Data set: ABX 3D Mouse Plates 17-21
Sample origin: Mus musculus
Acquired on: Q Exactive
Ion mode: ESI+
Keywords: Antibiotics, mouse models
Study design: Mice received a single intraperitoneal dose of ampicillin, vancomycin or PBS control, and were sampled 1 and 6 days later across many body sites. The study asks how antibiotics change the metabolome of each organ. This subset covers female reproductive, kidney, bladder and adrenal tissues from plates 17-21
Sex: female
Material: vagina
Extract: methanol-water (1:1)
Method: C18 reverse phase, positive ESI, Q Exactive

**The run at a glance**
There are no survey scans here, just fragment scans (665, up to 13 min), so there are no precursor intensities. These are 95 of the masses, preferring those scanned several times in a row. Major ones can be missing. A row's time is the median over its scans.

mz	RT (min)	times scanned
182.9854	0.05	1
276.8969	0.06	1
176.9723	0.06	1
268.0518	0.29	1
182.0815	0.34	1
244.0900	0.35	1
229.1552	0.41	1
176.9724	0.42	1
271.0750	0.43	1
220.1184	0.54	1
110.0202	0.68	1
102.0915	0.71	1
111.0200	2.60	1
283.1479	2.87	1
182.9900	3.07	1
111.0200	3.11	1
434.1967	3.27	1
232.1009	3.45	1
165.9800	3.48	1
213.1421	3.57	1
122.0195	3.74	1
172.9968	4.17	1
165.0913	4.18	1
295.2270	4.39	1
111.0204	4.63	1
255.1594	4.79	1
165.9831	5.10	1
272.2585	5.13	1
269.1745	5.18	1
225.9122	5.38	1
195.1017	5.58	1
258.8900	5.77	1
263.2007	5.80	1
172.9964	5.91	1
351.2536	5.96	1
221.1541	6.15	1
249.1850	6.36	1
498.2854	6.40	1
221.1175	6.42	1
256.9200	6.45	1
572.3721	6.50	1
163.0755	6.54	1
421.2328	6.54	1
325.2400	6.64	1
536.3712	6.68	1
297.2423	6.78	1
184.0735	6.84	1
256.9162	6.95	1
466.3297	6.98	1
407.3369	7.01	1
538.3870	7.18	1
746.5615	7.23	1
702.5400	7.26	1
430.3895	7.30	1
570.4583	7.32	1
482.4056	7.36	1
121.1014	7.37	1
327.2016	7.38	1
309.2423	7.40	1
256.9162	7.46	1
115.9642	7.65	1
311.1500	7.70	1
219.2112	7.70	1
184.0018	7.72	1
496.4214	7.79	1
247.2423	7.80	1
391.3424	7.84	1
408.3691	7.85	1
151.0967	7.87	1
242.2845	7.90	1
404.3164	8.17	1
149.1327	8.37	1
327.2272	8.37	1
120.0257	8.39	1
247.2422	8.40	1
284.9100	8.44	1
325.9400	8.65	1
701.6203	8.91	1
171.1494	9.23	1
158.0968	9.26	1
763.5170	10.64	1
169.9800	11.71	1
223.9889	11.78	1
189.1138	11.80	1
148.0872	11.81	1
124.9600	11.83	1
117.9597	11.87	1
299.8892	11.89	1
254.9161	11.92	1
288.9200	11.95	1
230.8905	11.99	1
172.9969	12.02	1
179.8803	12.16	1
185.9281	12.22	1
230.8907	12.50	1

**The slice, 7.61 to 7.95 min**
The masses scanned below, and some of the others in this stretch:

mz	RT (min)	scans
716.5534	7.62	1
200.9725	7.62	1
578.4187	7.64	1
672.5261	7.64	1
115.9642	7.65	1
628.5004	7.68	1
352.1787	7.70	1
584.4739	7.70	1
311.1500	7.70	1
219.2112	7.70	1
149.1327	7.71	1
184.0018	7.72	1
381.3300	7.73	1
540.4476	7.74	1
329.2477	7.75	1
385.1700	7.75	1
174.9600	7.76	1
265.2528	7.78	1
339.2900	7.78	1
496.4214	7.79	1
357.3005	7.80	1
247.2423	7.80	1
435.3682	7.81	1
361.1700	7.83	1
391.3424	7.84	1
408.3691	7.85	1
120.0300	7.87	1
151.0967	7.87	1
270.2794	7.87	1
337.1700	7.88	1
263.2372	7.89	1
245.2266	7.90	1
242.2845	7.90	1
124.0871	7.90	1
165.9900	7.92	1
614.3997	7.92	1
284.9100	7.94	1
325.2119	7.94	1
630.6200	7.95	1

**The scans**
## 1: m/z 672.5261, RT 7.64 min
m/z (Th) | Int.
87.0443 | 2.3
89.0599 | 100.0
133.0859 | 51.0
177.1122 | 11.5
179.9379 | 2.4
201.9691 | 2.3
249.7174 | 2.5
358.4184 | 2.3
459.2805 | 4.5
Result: Likely formula C34H70O11 ([M+NH4]+, ion C34H74NO11+).
Peaks: 459.2805 C20H43O11+; 177.1122 C8H17O4+; 133.0859 C6H13O3+; 89.0599 C4H9O2+
Candidates for C34H70O11 [M+NH4]+, with the chance of each: CCCCCCCCCCCCCCOCCOCCOCCOCCOCCOCCOCCOCCOCCOCCO: 28%; CCCCCCCCCCCCC(C)OCCOCCOCCOCCOCCOCCOCCOCCOCCOCCO (in silico): 5%; something else: 67%

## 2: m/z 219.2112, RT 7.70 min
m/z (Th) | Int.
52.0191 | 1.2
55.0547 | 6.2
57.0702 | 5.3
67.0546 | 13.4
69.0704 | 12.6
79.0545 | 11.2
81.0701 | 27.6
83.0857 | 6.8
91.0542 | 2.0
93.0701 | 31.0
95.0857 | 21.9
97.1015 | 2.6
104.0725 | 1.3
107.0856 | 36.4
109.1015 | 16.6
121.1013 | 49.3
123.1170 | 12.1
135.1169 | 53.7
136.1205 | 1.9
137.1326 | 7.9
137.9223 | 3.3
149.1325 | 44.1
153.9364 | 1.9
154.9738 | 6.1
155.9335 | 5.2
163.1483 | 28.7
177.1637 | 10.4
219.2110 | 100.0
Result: Ion formula C16H27+; adduct and structure open.
Peaks: 219.2110 C16H27+ precursor; 177.1637 C13H21+ (loss of C3H6); 163.1483 C12H19+ (loss of C4H8); 149.1325 C11H17+ (loss of C5H10); 137.1326 C10H17+ (loss of C6H10); 135.1169 C10H15+ (loss of C6H12); 123.1170 C9H15+ (loss of C7H12); 121.1013 C9H13+ (loss of C7H14); 109.1015 C8H13+ (loss of C8H14); 107.0856 C8H11+ (loss of C8H16); 97.1015 C7H13+ (loss of C9H14); 95.0857 C7H11+ (loss of C9H16); 93.0701 C7H9+ (loss of C9H18); 83.0857 C6H11+ (loss of C10H16); 81.0701 C6H9+ (loss of C10H18); 79.0545 C6H7+ (loss of C10H20); 69.0704 C5H9+ (loss of C11H18); 67.0546 C5H7+ (loss of C11H20); 57.0702 C4H9+ (loss of C12H18); 55.0547 C4H7+ (loss of C12H20)

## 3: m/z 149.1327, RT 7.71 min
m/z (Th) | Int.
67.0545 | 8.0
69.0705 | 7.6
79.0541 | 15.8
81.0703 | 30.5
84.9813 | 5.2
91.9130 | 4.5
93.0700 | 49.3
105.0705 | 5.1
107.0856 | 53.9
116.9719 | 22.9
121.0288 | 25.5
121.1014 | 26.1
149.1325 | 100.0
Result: Ion formula C11H17+; adduct and structure open.
Peaks: 149.1325 C11H17+ precursor; 121.1014 C9H13+ (loss of C2H4); 107.0856 C8H11+ (loss of C3H6); 105.0705 C8H9+ (loss of C3H8); 93.0700 C7H9+ (loss of C4H8); 81.0703 C6H9+ (loss of C5H8); 79.0541 C6H7+ (loss of C5H10); 69.0705 C5H9+ (loss of C6H8); 67.0545 C5H7+ (loss of C6H10)

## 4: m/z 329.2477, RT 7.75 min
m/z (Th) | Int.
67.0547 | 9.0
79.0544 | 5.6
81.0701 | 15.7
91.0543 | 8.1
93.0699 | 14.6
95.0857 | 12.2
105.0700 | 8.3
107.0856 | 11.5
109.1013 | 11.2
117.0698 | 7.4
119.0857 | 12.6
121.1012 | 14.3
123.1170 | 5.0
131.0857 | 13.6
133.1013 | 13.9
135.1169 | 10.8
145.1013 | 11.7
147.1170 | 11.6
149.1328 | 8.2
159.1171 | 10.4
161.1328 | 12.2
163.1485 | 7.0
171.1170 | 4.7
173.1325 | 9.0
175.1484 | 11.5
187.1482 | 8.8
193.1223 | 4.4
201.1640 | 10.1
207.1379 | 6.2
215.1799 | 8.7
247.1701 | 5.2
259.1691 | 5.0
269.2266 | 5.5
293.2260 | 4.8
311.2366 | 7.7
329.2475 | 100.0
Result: Ion formula C22H33O2+; adduct and structure open.
Peaks: 329.2475 C22H33O2+ precursor; 311.2366 C22H31O+ (loss of H2O); 293.2260 C22H29+ (loss of 2 H2O); 269.2266 C20H29+ (loss of C2H4O2); 259.1691 C17H23O2+ (loss of C5H10); 247.1701 C16H23O2+ (loss of C6H10); 215.1799 C16H23+ (loss of C6H10O2); 207.1379 C13H19O2+ (loss of C9H14); 201.1640 C15H21+ (loss of C7H12O2); 193.1223 C12H17O2+ (loss of C10H16); 187.1482 C14H19+ (loss of C8H14O2); 175.1484 C13H19+ (loss of C9H14O2); 173.1325 C13H17+ (loss of C9H16O2); 171.1170 C13H15+ (loss of C9H18O2); 163.1485 C12H19+ (loss of C10H14O2); 161.1328 C12H17+ (loss of C10H16O2); 159.1171 C12H15+ (loss of C10H18O2); 149.1328 C11H17+ (loss of C11H16O2); 147.1170 C11H15+ (loss of C11H18O2); 145.1013 C11H13+ (loss of C11H20O2); 135.1169 C10H15+ (loss of C12H18O2); 133.1013 C10H13+ (loss of C12H20O2); 131.0857 C10H11+ (loss of C12H22O2); 123.1170 C9H15+; 121.1012 C9H13+; 119.0857 C9H11+; 117.0698 C9H9+; 109.1013 C8H13+; 107.0856 C8H11+; 105.0700 C8H9+; 95.0857 C7H11+; 93.0699 C7H9+; 91.0543 C7H7+; 81.0701 C6H9+; 79.0544 C6H7+; 67.0547 C5H7+

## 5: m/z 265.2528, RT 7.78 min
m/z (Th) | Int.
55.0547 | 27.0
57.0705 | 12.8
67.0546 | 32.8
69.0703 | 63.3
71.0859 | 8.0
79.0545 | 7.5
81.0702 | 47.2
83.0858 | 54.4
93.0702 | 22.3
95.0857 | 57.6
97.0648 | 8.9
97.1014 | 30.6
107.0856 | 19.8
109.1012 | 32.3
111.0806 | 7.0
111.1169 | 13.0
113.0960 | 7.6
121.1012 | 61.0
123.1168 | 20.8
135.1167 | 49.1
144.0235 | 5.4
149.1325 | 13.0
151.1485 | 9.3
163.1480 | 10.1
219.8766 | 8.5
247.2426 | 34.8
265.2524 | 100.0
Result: Ion formula C18H33O+; adduct and structure open.
Peaks: 265.2524 C18H33O+ precursor; 247.2426 C18H31+ (loss of H2O); 163.1480 C12H19+ (loss of C6H14O); 151.1485 C11H19+ (loss of C7H14O); 149.1325 C11H17+ (loss of C7H16O); 135.1167 C10H15+ (loss of C8H18O); 123.1168 C9H15+ (loss of C9H18O); 121.1012 C9H13+ (loss of C9H20O); 113.0960 C7H13O+ (loss of C11H20); 111.1169 C8H15+ (loss of C10H18O); 111.0806 C7H11O+ (loss of C11H22); 109.1012 C8H13+ (loss of C10H20O); 107.0856 C8H11+ (loss of C10H22O); 97.1014 C7H13+ (loss of C11H20O); 97.0648 C6H9O+ (loss of C12H24); 95.0857 C7H11+ (loss of C11H22O); 93.0702 C7H9+ (loss of C11H24O); 83.0858 C6H11+ (loss of C12H22O); 81.0702 C6H9+ (loss of C12H24O); 79.0545 C6H7+ (loss of C12H26O); 71.0859 C5H11+ (loss of C13H22O); 69.0703 C5H9+ (loss of C13H24O); 67.0546 C5H7+ (loss of C13H26O); 57.0705 C4H9+; 55.0547 C4H7+

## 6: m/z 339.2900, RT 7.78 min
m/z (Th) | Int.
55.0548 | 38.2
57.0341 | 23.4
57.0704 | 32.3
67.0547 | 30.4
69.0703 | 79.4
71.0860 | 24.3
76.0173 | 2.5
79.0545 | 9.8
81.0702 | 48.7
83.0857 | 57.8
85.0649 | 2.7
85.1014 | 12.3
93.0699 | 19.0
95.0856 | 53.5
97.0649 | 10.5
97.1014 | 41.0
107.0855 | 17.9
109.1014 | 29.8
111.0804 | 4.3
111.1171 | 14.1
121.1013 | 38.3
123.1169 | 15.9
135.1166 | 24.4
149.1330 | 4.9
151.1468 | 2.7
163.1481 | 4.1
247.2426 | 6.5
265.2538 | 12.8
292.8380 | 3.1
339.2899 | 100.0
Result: Ion formula C21H39O3+; adduct and structure open.
Peaks: 339.2899 C21H39O3+ precursor; 265.2538 C18H33O+ (loss of C3H6O2); 247.2426 C18H31+ (loss of C3H8O3); 163.1481 C12H19+ (loss of C9H20O3); 149.1330 C11H17+ (loss of C10H22O3); 135.1166 C10H15+; 123.1169 C9H15+; 121.1013 C9H13+; 111.1171 C8H15+; 111.0804 C7H11O+; 109.1014 C8H13+; 107.0855 C8H11+; 97.1014 C7H13+; 97.0649 C6H9O+; 95.0856 C7H11+; 93.0699 C7H9+; 85.1014 C6H13+; 83.0857 C6H11+; 81.0702 C6H9+; 79.0545 C6H7+; 71.0860 C5H11+; 69.0703 C5H9+; 67.0547 C5H7+; 57.0704 C4H9+; 57.0341 C3H5O+; 55.0548 C4H7+

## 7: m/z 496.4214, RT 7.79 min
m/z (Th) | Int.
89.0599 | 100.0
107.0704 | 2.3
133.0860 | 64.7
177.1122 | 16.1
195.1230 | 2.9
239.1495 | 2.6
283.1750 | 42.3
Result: Likely formula C26H54O7 ([M+NH4]+, ion C26H58NO7+).
Peaks: 283.1750 C12H27O7+

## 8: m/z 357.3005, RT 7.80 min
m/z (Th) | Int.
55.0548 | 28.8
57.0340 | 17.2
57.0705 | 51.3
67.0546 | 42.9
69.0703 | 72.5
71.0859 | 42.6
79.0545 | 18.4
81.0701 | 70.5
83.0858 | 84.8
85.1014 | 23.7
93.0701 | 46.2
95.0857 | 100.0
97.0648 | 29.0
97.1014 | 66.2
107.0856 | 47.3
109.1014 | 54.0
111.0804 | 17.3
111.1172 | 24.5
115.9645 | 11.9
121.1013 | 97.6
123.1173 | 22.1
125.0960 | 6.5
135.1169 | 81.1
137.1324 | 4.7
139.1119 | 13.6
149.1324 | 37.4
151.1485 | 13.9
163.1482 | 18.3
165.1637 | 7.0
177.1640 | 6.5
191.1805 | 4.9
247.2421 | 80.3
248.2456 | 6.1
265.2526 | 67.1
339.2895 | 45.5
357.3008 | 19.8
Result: Tentatively the lipid MG 18:1 (C21H40O4, [M+H]+).
Peaks: 357.3008 C21H41O4+ precursor; 339.2895 C21H39O3+ (loss of H2O); 265.2526 C18H33O+ (loss of C3H8O3); 247.2421 C18H31+; 191.1805 C14H23+; 177.1640 C13H21+; 165.1637 C12H21+ (loss of C9H20O4); 163.1482 C12H19+; 151.1485 C11H19+; 149.1324 C11H17+; 139.1119 C9H15O+; 137.1324 C10H17+; 135.1169 C10H15+; 125.0960 C8H13O+; 123.1173 C9H15+; 121.1013 C9H13+; 111.1172 C8H15+; 111.0804 C7H11O+; 109.1014 C8H13+; 107.0856 C8H11+; 97.1014 C7H13+; 97.0648 C6H9O+; 95.0857 C7H11+; 93.0701 C7H9+; 85.1014 C6H13+; 83.0858 C6H11+; 81.0701 C6H9+; 79.0545 C6H7+; 71.0859 C5H11+; 69.0703 C5H9+; 67.0546 C5H7+; 57.0705 C4H9+; 57.0340 C3H5O+; 55.0548 C4H7+

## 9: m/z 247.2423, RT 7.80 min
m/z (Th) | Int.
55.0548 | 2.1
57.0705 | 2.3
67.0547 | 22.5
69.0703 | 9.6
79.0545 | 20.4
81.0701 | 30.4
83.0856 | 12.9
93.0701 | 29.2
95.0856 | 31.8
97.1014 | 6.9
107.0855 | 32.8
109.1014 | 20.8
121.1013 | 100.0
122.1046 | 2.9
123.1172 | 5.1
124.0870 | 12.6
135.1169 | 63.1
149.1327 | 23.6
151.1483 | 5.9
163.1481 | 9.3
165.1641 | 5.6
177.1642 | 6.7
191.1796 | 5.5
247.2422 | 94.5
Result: Ion formula C18H31+; adduct and structure open.
Peaks: 247.2422 C18H31+ precursor; 191.1796 C14H23+ (loss of C4H8); 177.1642 C13H21+ (loss of C5H10); 165.1641 C12H21+ (loss of C6H10); 163.1481 C12H19+ (loss of C6H12); 151.1483 C11H19+ (loss of C7H12); 149.1327 C11H17+ (loss of C7H14); 135.1169 C10H15+ (loss of C8H16); 123.1172 C9H15+ (loss of C9H16); 121.1013 C9H13+ (loss of C9H18); 109.1014 C8H13+ (loss of C10H18); 107.0855 C8H11+ (loss of C10H20); 97.1014 C7H13+ (loss of C11H18); 95.0856 C7H11+ (loss of C11H20); 93.0701 C7H9+ (loss of C11H22); 83.0856 C6H11+ (loss of C12H20); 81.0701 C6H9+ (loss of C12H22); 79.0545 C6H7+ (loss of C12H24); 69.0703 C5H9+ (loss of C13H22); 67.0547 C5H7+ (loss of C13H24)

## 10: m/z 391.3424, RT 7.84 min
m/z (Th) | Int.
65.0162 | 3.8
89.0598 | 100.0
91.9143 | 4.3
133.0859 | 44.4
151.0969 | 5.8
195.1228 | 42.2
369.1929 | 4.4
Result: Likely 2-[2-[2-(2-tetradecoxyethoxy)ethoxy]ethoxy]ethanol, CCCCCCCCCCCCCCOCCOCCOCCOCCO or a close isomer (C22H46O5, [M+H]+). Class: Organooxygen compounds.
Peaks: 195.1228 C8H19O5+ (loss of C14H28); 151.0969 C6H15O4+

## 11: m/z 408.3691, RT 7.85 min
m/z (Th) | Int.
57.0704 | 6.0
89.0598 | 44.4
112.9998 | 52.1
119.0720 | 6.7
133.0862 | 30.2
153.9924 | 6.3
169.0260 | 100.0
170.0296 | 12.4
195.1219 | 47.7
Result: Appears at about the same time as scan 10, and the two masses fit one molecule, C22H46O5, as [M+H]+ there and [M+NH4]+ here. That would make the ion C22H50NO5+.

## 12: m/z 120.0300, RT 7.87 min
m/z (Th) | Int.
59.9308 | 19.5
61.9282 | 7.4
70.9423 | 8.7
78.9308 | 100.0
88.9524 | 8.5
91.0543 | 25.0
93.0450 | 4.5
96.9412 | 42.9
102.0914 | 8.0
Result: Likely inorganic or metal-containing ion.

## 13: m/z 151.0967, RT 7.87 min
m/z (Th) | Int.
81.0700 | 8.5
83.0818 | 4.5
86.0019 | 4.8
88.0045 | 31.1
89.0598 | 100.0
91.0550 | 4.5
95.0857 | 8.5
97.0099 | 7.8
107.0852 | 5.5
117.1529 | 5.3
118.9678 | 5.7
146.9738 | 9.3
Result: Likely Triethylene glycol, OCCOCCOCCO (C6H14O4, [M+H]+).
Peaks: 89.0598 C4H9O2+ (piece *CCOCCO)
Candidates for C6H14O4 [M+H]+, with the chance of each: Triethylene glycol, OCCOCCOCCO: 81%; something else: 19%

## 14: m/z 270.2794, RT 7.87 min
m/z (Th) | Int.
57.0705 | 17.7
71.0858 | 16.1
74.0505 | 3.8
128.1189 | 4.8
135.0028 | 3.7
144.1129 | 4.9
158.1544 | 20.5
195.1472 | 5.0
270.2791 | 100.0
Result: Likely formula C17H35NO ([M+H]+, ion C17H36NO+).
Peaks: 270.2791 C17H36NO+ precursor; 158.1544 C9H20NO+ (loss of C8H16); 71.0858 C5H11+ (loss of C12H25NO); 57.0705 C4H9+
Candidates for C17H35NO [M+H]+, with the chance of each: N,N-bis(2-ethylhexyl)formamide, CCCCC(CC)CN(C=O)CC(CC)CCCC: 28%; N,N-dioctylformamide, CCCCCCCCN(C=O)CCCCCCCC: 6%; N-octylnonanamide, CCCCCCCCNC(=O)CCCCCCCC: 4%; something else: 62%

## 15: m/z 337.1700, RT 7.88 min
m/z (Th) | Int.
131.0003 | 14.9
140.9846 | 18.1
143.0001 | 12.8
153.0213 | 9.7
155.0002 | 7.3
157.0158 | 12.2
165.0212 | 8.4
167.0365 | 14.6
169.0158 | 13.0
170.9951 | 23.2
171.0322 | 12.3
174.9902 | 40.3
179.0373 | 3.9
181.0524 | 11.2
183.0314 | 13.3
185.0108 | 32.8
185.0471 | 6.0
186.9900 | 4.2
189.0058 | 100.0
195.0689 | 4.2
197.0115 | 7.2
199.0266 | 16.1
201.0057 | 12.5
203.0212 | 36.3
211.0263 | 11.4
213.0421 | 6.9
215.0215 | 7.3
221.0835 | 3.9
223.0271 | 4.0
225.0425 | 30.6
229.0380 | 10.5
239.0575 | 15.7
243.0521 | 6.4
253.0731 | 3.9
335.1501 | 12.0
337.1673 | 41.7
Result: Reads as nickel adduct ion (NiC15H35O2S+).

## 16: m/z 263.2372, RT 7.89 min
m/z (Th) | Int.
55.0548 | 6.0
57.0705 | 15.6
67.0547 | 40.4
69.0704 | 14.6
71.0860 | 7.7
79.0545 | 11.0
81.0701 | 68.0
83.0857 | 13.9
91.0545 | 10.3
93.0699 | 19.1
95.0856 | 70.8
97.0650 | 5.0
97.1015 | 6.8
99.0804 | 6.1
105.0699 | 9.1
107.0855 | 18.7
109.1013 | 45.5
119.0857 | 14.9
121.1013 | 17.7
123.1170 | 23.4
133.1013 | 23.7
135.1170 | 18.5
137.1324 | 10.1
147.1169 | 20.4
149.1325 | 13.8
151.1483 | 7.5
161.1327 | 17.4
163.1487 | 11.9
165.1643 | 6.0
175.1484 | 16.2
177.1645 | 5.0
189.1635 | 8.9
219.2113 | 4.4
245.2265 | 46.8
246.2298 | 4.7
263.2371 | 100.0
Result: Ion formula C18H31O+; adduct and structure open.
Peaks: 263.2371 C18H31O+ precursor; 245.2265 C18H29+ (loss of H2O); 219.2113 C16H27+ (loss of C2H4O); 189.1635 C14H21+ (loss of C4H10O); 177.1645 C13H21+ (loss of C5H10O); 175.1484 C13H19+ (loss of C5H12O); 165.1643 C12H21+ (loss of C6H10O); 163.1487 C12H19+ (loss of C6H12O); 161.1327 C12H17+ (loss of C6H14O); 151.1483 C11H19+ (loss of C7H12O); 149.1325 C11H17+ (loss of C7H14O); 147.1169 C11H15+ (loss of C7H16O); 137.1324 C10H17+ (loss of C8H14O); 135.1170 C10H15+ (loss of C8H16O); 133.1013 C10H13+ (loss of C8H18O); 123.1170 C9H15+ (loss of C9H16O); 121.1013 C9H13+ (loss of C9H18O); 119.0857 C9H11+ (loss of C9H20O); 109.1013 C8H13+ (loss of C10H18O); 107.0855 C8H11+ (loss of C10H20O); 105.0699 C8H9+ (loss of C10H22O); 99.0804 C6H11O+ (loss of C12H20); 97.1015 C7H13+ (loss of C11H18O); 97.0650 C6H9O+ (loss of C12H22); 95.0856 C7H11+ (loss of C11H20O); 93.0699 C7H9+ (loss of C11H22O); 91.0545 C7H7+ (loss of C11H24O); 83.0857 C6H11+ (loss of C12H20O); 81.0701 C6H9+ (loss of C12H22O); 79.0545 C6H7+ (loss of C12H24O); 71.0860 C5H11+ (loss of C13H20O); 69.0704 C5H9+ (loss of C13H22O); 67.0547 C5H7+ (loss of C13H24O); 57.0705 C4H9+; 55.0548 C4H7+

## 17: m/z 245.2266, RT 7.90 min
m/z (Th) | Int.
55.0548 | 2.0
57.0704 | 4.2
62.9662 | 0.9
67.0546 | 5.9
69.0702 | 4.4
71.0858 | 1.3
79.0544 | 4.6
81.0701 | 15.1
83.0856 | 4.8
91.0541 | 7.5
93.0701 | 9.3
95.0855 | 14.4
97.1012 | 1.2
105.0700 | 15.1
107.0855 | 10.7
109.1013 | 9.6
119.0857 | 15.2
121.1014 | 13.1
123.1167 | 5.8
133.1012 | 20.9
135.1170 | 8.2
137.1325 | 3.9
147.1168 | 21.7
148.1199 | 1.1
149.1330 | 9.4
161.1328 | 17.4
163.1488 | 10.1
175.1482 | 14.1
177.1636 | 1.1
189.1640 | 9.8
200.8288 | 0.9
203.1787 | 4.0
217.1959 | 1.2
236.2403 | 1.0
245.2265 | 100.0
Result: Ion formula C18H29+; adduct and structure open.
Peaks: 245.2265 C18H29+ precursor; 217.1959 C16H25+ (loss of C2H4); 189.1640 C14H21+ (loss of C4H8); 177.1636 C13H21+ (loss of C5H8); 175.1482 C13H19+ (loss of C5H10); 163.1488 C12H19+ (loss of C6H10); 161.1328 C12H17+ (loss of C6H12); 149.1330 C11H17+ (loss of C7H12); 147.1168 C11H15+ (loss of C7H14); 137.1325 C10H17+ (loss of C8H12); 135.1170 C10H15+ (loss of C8H14); 133.1012 C10H13+ (loss of C8H16); 123.1167 C9H15+ (loss of C9H14); 121.1014 C9H13+ (loss of C9H16); 119.0857 C9H11+ (loss of C9H18); 109.1013 C8H13+ (loss of C10H16); 107.0855 C8H11+ (loss of C10H18); 105.0700 C8H9+ (loss of C10H20); 97.1012 C7H13+ (loss of C11H16); 95.0855 C7H11+ (loss of C11H18); 93.0701 C7H9+ (loss of C11H20); 91.0541 C7H7+ (loss of C11H22); 83.0856 C6H11+ (loss of C12H18); 81.0701 C6H9+ (loss of C12H20); 79.0544 C6H7+ (loss of C12H22); 71.0858 C5H11+ (loss of C13H18); 69.0702 C5H9+ (loss of C13H20); 67.0546 C5H7+ (loss of C13H22); 57.0704 C4H9+ (loss of C14H20); 55.0548 C4H7+ (loss of C14H22)

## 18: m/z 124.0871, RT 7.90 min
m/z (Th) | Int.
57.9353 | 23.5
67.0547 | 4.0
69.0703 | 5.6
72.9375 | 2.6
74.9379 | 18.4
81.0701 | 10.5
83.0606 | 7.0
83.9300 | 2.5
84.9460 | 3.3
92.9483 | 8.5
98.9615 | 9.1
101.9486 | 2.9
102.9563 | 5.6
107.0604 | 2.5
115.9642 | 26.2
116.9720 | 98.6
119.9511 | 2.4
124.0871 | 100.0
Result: Likely inorganic or metal-containing ion.

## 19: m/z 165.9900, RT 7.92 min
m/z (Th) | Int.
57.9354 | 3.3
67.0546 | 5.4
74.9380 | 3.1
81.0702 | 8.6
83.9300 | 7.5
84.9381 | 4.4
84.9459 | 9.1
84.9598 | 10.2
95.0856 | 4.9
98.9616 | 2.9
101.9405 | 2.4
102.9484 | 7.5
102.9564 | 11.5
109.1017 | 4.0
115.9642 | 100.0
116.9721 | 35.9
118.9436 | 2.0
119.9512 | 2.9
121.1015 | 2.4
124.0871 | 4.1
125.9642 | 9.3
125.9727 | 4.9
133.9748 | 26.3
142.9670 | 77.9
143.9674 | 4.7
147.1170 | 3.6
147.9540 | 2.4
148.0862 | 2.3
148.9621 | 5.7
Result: Likely inorganic or metal-containing ion.

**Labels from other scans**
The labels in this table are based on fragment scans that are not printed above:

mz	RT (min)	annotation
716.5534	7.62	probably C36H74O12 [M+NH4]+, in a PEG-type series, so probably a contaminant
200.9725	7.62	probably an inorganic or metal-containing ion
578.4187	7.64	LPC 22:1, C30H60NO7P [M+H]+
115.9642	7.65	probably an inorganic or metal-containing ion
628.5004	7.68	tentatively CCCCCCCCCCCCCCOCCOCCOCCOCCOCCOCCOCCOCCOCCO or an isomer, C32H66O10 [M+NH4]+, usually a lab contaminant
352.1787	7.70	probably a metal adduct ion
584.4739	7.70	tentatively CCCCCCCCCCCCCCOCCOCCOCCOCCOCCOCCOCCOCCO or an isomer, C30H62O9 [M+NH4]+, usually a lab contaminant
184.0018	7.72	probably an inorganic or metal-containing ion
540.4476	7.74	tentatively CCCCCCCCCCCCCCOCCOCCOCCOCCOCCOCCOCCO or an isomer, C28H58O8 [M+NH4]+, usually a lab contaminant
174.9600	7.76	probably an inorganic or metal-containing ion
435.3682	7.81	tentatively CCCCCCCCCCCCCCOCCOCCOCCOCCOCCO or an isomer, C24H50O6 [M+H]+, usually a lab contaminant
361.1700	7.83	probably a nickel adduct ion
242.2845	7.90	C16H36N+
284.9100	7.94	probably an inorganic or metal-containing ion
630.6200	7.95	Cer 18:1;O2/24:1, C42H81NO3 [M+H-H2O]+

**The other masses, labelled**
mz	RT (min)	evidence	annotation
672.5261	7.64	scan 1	probably C34H70O11 [M+NH4]+, in a PEG-type series, so probably a contaminant
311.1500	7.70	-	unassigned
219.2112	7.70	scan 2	C16H27+
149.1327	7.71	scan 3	C11H17+
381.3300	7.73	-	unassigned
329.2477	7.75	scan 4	C22H33O2+
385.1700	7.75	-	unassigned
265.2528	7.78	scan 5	C18H33O+
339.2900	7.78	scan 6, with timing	probably [M+H-H2O]+ of the molecule that gives 357.3005 (tentatively MG 18:1)
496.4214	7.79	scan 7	probably C26H54O7 [M+NH4]+, in a PEG-type series, so probably a contaminant
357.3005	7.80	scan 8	tentatively MG 18:1, C21H40O4 [M+H]+
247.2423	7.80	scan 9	C18H31+
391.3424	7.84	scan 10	likely 2-[2-[2-(2-tetradecoxyethoxy)ethoxy]ethoxy]ethanol or an isomer, C22H46O5 [M+H]+, usually a lab contaminant
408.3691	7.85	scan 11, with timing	probably [M+NH4]+ of the molecule that gives 391.3424 (C22H46O5), usually a lab contaminant
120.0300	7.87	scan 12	probably an inorganic or metal-containing ion
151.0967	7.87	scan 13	likely Triethylene glycol, C6H14O4 [M+H]+, usually a lab contaminant
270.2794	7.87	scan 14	probably C17H35NO [M+H]+
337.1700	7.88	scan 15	probably a nickel adduct ion
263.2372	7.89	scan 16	C18H31O+
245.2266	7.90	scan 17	C18H29+
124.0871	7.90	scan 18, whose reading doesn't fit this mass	unassigned
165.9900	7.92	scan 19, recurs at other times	probably an inorganic or metal-containing ion (perhaps background, or a peak's tail)
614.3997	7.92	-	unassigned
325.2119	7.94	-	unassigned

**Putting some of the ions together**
- At 7.80 min, 2 masses probably come from one molecule, tentatively MG 18:1 (C21H40O4): 357.3005 [M+H]+ and 339.2900 [M+H-H2O]+.
- At 7.84 min, 2 masses probably come from one molecule, likely 2-[2-[2-(2-tetradecoxyethoxy)ethoxy]ethoxy]ethanol or an isomer (C22H46O5), usually a lab contaminant: 391.3424 [M+H]+ and 408.3691 [M+NH4]+.